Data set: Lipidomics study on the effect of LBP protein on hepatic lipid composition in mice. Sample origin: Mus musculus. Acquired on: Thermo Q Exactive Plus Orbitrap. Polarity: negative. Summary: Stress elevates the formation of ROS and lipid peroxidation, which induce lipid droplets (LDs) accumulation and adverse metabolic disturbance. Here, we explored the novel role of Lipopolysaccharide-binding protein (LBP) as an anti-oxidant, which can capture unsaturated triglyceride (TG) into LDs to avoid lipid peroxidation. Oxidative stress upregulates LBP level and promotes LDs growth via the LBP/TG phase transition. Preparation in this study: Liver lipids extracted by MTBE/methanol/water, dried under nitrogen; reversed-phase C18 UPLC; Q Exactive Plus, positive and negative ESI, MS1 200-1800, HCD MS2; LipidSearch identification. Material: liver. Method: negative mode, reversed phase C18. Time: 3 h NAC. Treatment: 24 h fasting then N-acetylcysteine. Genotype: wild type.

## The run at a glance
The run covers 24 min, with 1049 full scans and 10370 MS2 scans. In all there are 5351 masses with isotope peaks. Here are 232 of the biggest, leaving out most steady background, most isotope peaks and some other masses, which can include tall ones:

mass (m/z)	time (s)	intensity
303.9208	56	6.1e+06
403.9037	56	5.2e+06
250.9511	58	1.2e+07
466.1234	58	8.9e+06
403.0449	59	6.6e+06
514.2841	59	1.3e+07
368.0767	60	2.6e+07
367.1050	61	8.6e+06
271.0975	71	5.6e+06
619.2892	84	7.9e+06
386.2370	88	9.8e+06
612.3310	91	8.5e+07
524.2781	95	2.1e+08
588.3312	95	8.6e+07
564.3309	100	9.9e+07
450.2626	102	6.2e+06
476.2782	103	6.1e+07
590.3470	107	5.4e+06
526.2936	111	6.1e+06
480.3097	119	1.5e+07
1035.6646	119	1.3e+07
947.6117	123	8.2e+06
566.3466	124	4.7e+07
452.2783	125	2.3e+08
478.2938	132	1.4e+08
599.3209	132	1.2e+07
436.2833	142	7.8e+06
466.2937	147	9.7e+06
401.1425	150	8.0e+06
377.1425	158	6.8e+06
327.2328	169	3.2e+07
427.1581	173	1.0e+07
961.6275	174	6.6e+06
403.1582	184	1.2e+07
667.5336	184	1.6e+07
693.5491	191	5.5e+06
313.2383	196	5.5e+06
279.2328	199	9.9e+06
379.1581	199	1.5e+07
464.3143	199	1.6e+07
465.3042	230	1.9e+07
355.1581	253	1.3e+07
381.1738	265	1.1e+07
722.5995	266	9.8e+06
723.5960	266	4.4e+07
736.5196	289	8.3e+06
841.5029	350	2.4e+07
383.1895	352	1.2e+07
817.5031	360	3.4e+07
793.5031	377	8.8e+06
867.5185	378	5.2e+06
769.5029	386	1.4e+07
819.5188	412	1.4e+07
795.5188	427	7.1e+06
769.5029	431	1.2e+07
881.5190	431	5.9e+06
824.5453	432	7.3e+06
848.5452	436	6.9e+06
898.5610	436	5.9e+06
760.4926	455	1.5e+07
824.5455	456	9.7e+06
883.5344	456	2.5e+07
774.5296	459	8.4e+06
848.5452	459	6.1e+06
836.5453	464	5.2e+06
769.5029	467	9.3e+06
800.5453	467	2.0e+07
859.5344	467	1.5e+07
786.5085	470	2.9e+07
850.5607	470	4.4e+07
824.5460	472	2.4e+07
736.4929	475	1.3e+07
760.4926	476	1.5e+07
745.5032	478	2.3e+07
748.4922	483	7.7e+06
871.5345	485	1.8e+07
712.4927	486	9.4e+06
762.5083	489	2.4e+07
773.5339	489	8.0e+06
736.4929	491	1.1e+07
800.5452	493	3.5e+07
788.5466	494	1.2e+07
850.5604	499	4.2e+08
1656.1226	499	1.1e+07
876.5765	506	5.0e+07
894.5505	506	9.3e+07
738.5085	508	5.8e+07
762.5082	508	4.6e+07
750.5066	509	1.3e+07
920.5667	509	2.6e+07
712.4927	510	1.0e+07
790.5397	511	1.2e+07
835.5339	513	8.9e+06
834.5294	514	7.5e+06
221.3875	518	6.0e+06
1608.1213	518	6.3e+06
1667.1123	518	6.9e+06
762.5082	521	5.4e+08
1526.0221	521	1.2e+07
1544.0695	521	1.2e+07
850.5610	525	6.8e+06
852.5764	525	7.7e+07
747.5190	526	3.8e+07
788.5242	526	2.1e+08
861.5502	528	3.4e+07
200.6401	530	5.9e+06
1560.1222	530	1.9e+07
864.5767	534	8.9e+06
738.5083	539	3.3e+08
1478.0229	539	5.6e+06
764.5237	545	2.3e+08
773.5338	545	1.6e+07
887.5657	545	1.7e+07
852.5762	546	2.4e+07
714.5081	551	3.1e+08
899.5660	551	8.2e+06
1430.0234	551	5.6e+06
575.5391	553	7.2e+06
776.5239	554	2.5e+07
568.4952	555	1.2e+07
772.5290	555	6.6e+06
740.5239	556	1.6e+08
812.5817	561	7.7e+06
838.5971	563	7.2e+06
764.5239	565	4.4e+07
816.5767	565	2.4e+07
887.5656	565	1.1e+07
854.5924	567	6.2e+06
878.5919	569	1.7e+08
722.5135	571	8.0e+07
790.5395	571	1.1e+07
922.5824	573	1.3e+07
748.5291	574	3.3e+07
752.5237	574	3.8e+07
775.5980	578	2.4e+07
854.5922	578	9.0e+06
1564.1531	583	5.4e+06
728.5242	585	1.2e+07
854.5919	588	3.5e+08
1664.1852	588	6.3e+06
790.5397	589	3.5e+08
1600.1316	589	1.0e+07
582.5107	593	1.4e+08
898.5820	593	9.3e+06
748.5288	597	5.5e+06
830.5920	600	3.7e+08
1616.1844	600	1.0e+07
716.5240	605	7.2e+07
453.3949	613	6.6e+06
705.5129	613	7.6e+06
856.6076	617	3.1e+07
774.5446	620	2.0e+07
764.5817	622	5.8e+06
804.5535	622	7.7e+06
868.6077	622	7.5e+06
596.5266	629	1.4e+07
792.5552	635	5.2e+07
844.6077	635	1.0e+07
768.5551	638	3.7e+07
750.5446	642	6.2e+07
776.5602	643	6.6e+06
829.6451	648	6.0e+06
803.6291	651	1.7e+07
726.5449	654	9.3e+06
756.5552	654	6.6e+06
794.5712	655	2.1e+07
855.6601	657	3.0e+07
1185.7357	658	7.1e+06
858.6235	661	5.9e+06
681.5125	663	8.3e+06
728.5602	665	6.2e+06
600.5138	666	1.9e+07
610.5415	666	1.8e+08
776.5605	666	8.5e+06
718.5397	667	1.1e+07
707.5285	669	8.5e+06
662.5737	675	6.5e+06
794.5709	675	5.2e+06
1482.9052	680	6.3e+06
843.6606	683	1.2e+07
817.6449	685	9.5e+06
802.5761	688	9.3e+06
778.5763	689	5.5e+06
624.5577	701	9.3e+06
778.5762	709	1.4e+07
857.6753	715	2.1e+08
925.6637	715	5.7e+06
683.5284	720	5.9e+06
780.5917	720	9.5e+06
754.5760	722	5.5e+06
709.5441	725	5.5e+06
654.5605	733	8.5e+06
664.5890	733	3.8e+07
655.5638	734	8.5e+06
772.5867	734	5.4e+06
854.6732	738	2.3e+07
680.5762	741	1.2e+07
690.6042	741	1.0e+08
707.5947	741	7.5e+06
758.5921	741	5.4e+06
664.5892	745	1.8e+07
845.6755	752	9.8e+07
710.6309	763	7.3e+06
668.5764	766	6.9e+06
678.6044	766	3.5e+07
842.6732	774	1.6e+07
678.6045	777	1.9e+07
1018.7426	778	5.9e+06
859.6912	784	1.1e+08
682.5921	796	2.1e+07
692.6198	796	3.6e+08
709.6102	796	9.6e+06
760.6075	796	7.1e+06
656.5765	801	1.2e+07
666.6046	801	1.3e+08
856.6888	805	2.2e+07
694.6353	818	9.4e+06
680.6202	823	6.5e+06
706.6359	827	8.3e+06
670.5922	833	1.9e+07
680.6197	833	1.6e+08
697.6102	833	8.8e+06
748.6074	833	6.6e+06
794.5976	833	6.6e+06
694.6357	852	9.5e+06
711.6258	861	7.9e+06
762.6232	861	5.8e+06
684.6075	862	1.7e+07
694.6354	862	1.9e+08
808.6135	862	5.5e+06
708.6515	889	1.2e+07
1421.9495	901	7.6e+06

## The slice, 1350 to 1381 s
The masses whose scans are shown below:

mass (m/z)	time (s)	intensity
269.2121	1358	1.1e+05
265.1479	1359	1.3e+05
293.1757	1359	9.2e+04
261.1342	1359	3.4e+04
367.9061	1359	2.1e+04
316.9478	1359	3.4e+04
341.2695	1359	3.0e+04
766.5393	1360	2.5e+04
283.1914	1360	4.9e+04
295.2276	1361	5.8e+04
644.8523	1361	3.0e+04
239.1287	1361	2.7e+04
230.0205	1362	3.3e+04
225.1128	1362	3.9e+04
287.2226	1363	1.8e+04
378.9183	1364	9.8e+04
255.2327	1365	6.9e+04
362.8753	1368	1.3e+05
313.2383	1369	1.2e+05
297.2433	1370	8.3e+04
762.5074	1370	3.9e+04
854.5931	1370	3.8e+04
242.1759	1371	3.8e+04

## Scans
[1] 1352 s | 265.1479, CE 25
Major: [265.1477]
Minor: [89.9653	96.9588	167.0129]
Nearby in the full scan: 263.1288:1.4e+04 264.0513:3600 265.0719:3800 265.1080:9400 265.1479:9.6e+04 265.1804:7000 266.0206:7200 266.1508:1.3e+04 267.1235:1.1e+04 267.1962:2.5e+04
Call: Tentative composition C12H25O4S-.

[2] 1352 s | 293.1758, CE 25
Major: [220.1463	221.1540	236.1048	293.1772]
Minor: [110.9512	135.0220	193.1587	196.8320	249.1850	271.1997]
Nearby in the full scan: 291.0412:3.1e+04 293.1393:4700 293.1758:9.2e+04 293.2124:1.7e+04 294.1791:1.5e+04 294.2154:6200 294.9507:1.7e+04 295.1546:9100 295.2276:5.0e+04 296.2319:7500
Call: Ion C17H25O4-, likely [M-H]- of C17H26O4; structure open. Confidence 0.96.
Ranked candidates for C17H26O4 [M-H]-: CC(C)(C)C1=CC(O)(CCC(=O)O)C=C(C(C)(C)C)C1=O, p=36%; CCOC(=O)C1=CC(O)(C(C)(C)C)C(=O)C(C(C)(C)C)=C1, p=4%; (3,5-ditert-butyl-4-hydroxyphenyl) 3-hydroxypropanoate, CC(C)(C)c1cc(OC(=O)CCO)cc(C(C)(C)C)c1O, p=4%; other, p=56%

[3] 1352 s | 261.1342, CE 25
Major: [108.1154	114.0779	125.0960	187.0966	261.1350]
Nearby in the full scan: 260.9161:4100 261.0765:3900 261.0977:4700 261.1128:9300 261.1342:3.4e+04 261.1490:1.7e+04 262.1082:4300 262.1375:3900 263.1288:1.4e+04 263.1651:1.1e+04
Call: Tentative composition C12H21O6-. A better scan would help confirm this. Confidence 0.88. The spectrum may be mixed.

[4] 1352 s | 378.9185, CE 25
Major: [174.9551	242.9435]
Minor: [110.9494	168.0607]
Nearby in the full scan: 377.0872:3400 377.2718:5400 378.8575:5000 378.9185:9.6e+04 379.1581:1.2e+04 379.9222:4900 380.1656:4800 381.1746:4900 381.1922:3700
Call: Reads as inorganic or metal-containing ion. Confidence 0.65.

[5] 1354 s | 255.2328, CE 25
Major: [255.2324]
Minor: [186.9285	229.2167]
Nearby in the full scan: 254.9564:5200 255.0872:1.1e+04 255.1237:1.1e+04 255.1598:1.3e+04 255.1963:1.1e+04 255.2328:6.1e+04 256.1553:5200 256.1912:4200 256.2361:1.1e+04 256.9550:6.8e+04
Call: Composition C16H31O2-; not identified further. Possibly formed in the source. Confidence 0.98.

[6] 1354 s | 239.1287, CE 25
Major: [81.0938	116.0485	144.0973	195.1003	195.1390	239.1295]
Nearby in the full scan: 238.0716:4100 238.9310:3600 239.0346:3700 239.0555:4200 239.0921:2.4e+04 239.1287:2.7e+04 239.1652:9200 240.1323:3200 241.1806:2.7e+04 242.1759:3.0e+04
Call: Losses from the precursor: CO2 to 195.1390. Tentative composition C13H19O4-. Confidence 0.50. The spectrum may be mixed.

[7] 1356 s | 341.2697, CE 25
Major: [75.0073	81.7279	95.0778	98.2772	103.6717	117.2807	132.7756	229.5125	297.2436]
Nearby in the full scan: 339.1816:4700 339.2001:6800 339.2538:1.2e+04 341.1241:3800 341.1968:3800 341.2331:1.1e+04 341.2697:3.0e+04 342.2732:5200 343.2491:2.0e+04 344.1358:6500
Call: Tentative composition C20H37O4-. Much of the strong signal is not assigned to this ion.

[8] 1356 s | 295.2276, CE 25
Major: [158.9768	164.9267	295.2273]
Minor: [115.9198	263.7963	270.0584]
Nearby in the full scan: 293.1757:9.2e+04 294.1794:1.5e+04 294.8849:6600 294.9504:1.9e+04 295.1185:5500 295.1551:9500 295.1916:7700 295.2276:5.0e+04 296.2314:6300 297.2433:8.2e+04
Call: Reads as inorganic or metal-containing ion. A better scan would help confirm this. Confidence 0.78.

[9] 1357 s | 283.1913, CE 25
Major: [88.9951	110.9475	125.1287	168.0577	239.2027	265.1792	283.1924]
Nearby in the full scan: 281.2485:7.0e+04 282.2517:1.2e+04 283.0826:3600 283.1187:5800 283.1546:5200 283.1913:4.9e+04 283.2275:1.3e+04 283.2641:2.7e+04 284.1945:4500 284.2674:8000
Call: Losses from the precursor: H2O to 265.1792. Tentative composition C16H27O4-. A better scan would help confirm this. The spectrum may be mixed.

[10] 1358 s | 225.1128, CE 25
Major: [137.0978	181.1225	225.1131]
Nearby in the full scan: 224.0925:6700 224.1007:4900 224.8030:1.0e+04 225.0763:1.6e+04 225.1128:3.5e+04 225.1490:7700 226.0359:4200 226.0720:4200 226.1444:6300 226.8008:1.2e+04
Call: Losses from the precursor: CO2 to 181.1225. Ion C12H17O4-, likely [M-H]- of C12H18O4; structure open. Confidence 0.79. The spectrum may be mixed.

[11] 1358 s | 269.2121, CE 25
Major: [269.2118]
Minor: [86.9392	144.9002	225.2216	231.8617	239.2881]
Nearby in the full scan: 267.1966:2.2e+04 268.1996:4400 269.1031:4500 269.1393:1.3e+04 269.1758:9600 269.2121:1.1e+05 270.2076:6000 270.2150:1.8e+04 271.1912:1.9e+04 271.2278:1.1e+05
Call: Losses from the precursor: CO2 to 225.2216. Tentative composition C16H29O3-.

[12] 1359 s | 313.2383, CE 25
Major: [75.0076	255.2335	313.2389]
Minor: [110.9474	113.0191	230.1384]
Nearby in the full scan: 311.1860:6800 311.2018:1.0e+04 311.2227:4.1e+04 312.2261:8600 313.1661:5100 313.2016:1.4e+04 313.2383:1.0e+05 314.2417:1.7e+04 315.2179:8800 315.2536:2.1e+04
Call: Ion C18H33O4-, likely [M-H]- of C18H34O4; structure open.

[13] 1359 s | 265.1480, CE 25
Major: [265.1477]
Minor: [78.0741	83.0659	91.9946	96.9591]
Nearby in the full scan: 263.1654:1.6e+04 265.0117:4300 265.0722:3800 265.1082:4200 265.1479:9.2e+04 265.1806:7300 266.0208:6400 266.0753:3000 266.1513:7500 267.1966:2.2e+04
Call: Tentative composition C12H25O4S-. Confidence 0.90. Class: Organic sulfuric acids and derivatives. A better scan would help confirm this.
Ranked candidates for C12H26O4S [M-H]-: Dodecyl sulfate, CCCCCCCCCCCCOS(=O)(=O)O, p=28%; dodecan-5-yl hydrogen sulfate, CCCCCCCC(CCCC)OS(=O)(=O)O, p=3%; other, p=69%

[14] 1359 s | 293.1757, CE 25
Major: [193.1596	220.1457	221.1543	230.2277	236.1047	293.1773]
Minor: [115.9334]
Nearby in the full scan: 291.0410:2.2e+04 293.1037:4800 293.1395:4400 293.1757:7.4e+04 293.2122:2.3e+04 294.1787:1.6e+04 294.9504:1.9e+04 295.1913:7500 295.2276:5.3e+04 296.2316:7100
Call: Ion C17H25O4-, likely [M-H]- of C17H26O4; structure open. Confidence 0.97.
Ranked candidates for C17H26O4 [M-H]-: CC(C)(C)C1=CC(O)(CCC(=O)O)C=C(C(C)(C)C)C1=O, p=36%; CCOC(=O)C1=CC(O)(C(C)(C)C)C(=O)C(C(C)(C)C)=C1, p=4%; (3,5-ditert-butyl-4-hydroxyphenyl) 3-hydroxypropanoate, CC(C)(C)c1cc(OC(=O)CCO)cc(C(C)(C)C)c1O, p=4%; other, p=56%

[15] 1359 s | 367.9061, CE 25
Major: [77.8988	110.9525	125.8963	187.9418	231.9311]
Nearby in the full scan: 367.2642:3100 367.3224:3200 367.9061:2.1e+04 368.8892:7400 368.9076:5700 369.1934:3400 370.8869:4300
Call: Reads as inorganic or metal-containing ion. Confidence 0.65.

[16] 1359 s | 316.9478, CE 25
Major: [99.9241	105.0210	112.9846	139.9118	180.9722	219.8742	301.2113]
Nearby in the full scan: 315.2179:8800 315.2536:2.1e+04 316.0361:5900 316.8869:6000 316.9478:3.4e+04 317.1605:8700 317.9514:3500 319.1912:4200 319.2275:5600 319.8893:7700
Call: Reads as inorganic or metal-containing ion. Confidence 0.65.

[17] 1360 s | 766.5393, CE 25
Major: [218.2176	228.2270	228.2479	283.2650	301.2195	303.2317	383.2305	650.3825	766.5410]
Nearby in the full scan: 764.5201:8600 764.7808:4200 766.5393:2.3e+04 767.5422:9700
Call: Tentative composition C43H77NO8P-.

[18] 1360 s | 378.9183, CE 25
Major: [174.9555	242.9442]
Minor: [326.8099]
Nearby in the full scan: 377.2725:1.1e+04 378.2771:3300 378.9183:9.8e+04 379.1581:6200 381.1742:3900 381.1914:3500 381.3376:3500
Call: Reads as inorganic or metal-containing ion. A better scan would help confirm this. Confidence 0.78.

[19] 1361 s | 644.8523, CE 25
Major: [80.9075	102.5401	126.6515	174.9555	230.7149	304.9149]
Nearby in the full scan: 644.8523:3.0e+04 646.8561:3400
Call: Reads as inorganic or metal-containing ion. A better scan would help confirm this. Confidence 0.78.

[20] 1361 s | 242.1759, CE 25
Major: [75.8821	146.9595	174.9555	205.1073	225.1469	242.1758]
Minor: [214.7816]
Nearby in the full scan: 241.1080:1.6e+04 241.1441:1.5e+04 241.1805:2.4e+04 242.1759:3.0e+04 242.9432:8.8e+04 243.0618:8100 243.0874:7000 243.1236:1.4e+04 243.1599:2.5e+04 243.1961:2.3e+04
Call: Tentative composition C13H24NO3-. The call may need more than this one scan.

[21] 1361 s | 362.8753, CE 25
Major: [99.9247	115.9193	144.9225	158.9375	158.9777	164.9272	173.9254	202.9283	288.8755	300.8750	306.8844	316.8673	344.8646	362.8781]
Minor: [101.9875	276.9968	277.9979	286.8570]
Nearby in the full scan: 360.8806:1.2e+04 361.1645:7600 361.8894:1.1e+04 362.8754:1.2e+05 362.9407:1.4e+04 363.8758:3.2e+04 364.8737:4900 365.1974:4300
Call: Reads as inorganic or metal-containing ion. Confidence 0.80.

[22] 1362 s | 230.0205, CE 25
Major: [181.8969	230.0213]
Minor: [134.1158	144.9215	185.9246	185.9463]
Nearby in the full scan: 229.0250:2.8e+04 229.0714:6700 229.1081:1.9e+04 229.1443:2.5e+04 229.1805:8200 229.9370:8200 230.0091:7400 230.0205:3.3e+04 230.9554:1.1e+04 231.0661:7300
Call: Reads as inorganic or metal-containing ion. Confidence 0.65.

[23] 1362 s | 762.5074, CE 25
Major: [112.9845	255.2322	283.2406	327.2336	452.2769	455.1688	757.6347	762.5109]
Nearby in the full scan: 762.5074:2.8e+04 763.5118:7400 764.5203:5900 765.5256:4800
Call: Ion C43H73NO8P-, likely [M-H]- of C43H74NO8P; structure open. Confidence 0.97. Class: Glycerophospholipids.

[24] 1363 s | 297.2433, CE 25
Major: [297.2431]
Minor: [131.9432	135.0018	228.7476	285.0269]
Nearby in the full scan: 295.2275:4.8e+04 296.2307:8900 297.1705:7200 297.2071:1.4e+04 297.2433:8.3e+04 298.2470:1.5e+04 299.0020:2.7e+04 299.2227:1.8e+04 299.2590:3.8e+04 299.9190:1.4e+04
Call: Tentative composition C18H33O3-. A better scan would help confirm this.

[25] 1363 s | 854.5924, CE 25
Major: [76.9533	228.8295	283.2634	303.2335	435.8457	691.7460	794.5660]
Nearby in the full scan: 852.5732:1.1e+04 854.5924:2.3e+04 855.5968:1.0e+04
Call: phosphatidylcholine; PC 18:0_20:4; C46H84NO8P; [M+HCOO]-.

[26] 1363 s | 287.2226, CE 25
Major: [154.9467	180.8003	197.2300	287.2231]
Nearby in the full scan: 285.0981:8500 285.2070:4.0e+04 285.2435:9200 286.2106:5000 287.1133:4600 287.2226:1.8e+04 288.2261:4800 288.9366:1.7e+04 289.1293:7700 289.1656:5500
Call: Tentative composition C16H31O4-. This ion alone may not settle the call.

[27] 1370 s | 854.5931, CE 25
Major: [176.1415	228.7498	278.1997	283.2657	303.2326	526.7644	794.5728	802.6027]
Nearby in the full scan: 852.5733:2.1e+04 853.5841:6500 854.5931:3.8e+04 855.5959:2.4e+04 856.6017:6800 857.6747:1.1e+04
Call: phosphatidylcholine; PC 18:0_20:4; C46H84NO8P; [M+HCOO]-.

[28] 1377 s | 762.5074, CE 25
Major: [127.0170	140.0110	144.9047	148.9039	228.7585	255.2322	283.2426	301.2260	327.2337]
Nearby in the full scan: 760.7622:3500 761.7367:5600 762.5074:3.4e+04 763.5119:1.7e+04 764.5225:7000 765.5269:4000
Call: phosphatidylethanolamine; PE 16:0_22:6; C43H74NO8P; [M-H]-.

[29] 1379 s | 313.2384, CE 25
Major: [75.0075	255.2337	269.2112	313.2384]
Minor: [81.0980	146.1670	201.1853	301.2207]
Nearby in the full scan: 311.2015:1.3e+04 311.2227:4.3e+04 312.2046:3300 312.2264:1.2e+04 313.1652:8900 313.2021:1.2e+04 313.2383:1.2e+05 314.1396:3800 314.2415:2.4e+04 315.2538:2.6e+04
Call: Ion C18H33O4-, likely [M-H]- of C18H34O4; structure open.

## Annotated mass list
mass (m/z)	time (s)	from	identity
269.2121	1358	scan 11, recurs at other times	tentatively C16H29O3- (perhaps background, or a peak's tail)
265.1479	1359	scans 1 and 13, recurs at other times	tentatively C12H25O4S- (perhaps background, or a peak's tail)
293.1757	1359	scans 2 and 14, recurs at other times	probably C17H26O4 [M-H]- (perhaps background, or a peak's tail)
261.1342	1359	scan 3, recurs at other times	tentatively C12H21O6- (the spectrum may be mixed) (perhaps background, or a peak's tail)
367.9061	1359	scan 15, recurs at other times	probably an inorganic or metal-containing ion (perhaps background, or a peak's tail)
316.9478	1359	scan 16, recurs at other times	probably an inorganic or metal-containing ion (perhaps background, or a peak's tail)
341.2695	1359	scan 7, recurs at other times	tentatively C20H37O4- (the spectrum may be mixed) (perhaps background, or a peak's tail)
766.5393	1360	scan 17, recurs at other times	tentatively C43H77NO8P- (perhaps background, or a peak's tail)
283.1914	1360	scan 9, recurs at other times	tentatively C16H27O4- (the spectrum may be mixed) (perhaps background, or a peak's tail)
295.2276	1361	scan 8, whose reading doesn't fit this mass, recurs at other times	unknown (perhaps background, or a peak's tail)
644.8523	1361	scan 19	probably an inorganic or metal-containing ion
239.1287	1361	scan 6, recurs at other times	tentatively C13H19O4- (the spectrum may be mixed) (perhaps background, or a peak's tail)
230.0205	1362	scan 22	probably an inorganic or metal-containing ion
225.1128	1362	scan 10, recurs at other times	probably C12H18O4 [M-H]- (the spectrum may be mixed) (perhaps background, or a peak's tail)
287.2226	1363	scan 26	tentatively C16H31O4-
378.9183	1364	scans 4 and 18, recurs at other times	probably an inorganic or metal-containing ion (perhaps background, or a peak's tail)
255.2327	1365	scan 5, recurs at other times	probably C16H31O2- (perhaps background, or a peak's tail)
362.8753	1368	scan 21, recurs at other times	probably an inorganic or metal-containing ion (perhaps background, or a peak's tail)
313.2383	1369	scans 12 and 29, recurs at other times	probably C18H34O4 [M-H]- (perhaps background, or a peak's tail)
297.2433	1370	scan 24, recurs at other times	tentatively C18H33O3- (perhaps background, or a peak's tail)
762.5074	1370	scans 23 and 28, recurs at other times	PE 16:0_22:6, C43H74NO8P [M-H]- (perhaps background, or a peak's tail)
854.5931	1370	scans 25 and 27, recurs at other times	PC 18:0_20:4, C46H84NO8P [M+HCOO]- (perhaps background, or a peak's tail)
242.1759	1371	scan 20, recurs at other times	tentatively C13H24NO3- (perhaps background, or a peak's tail)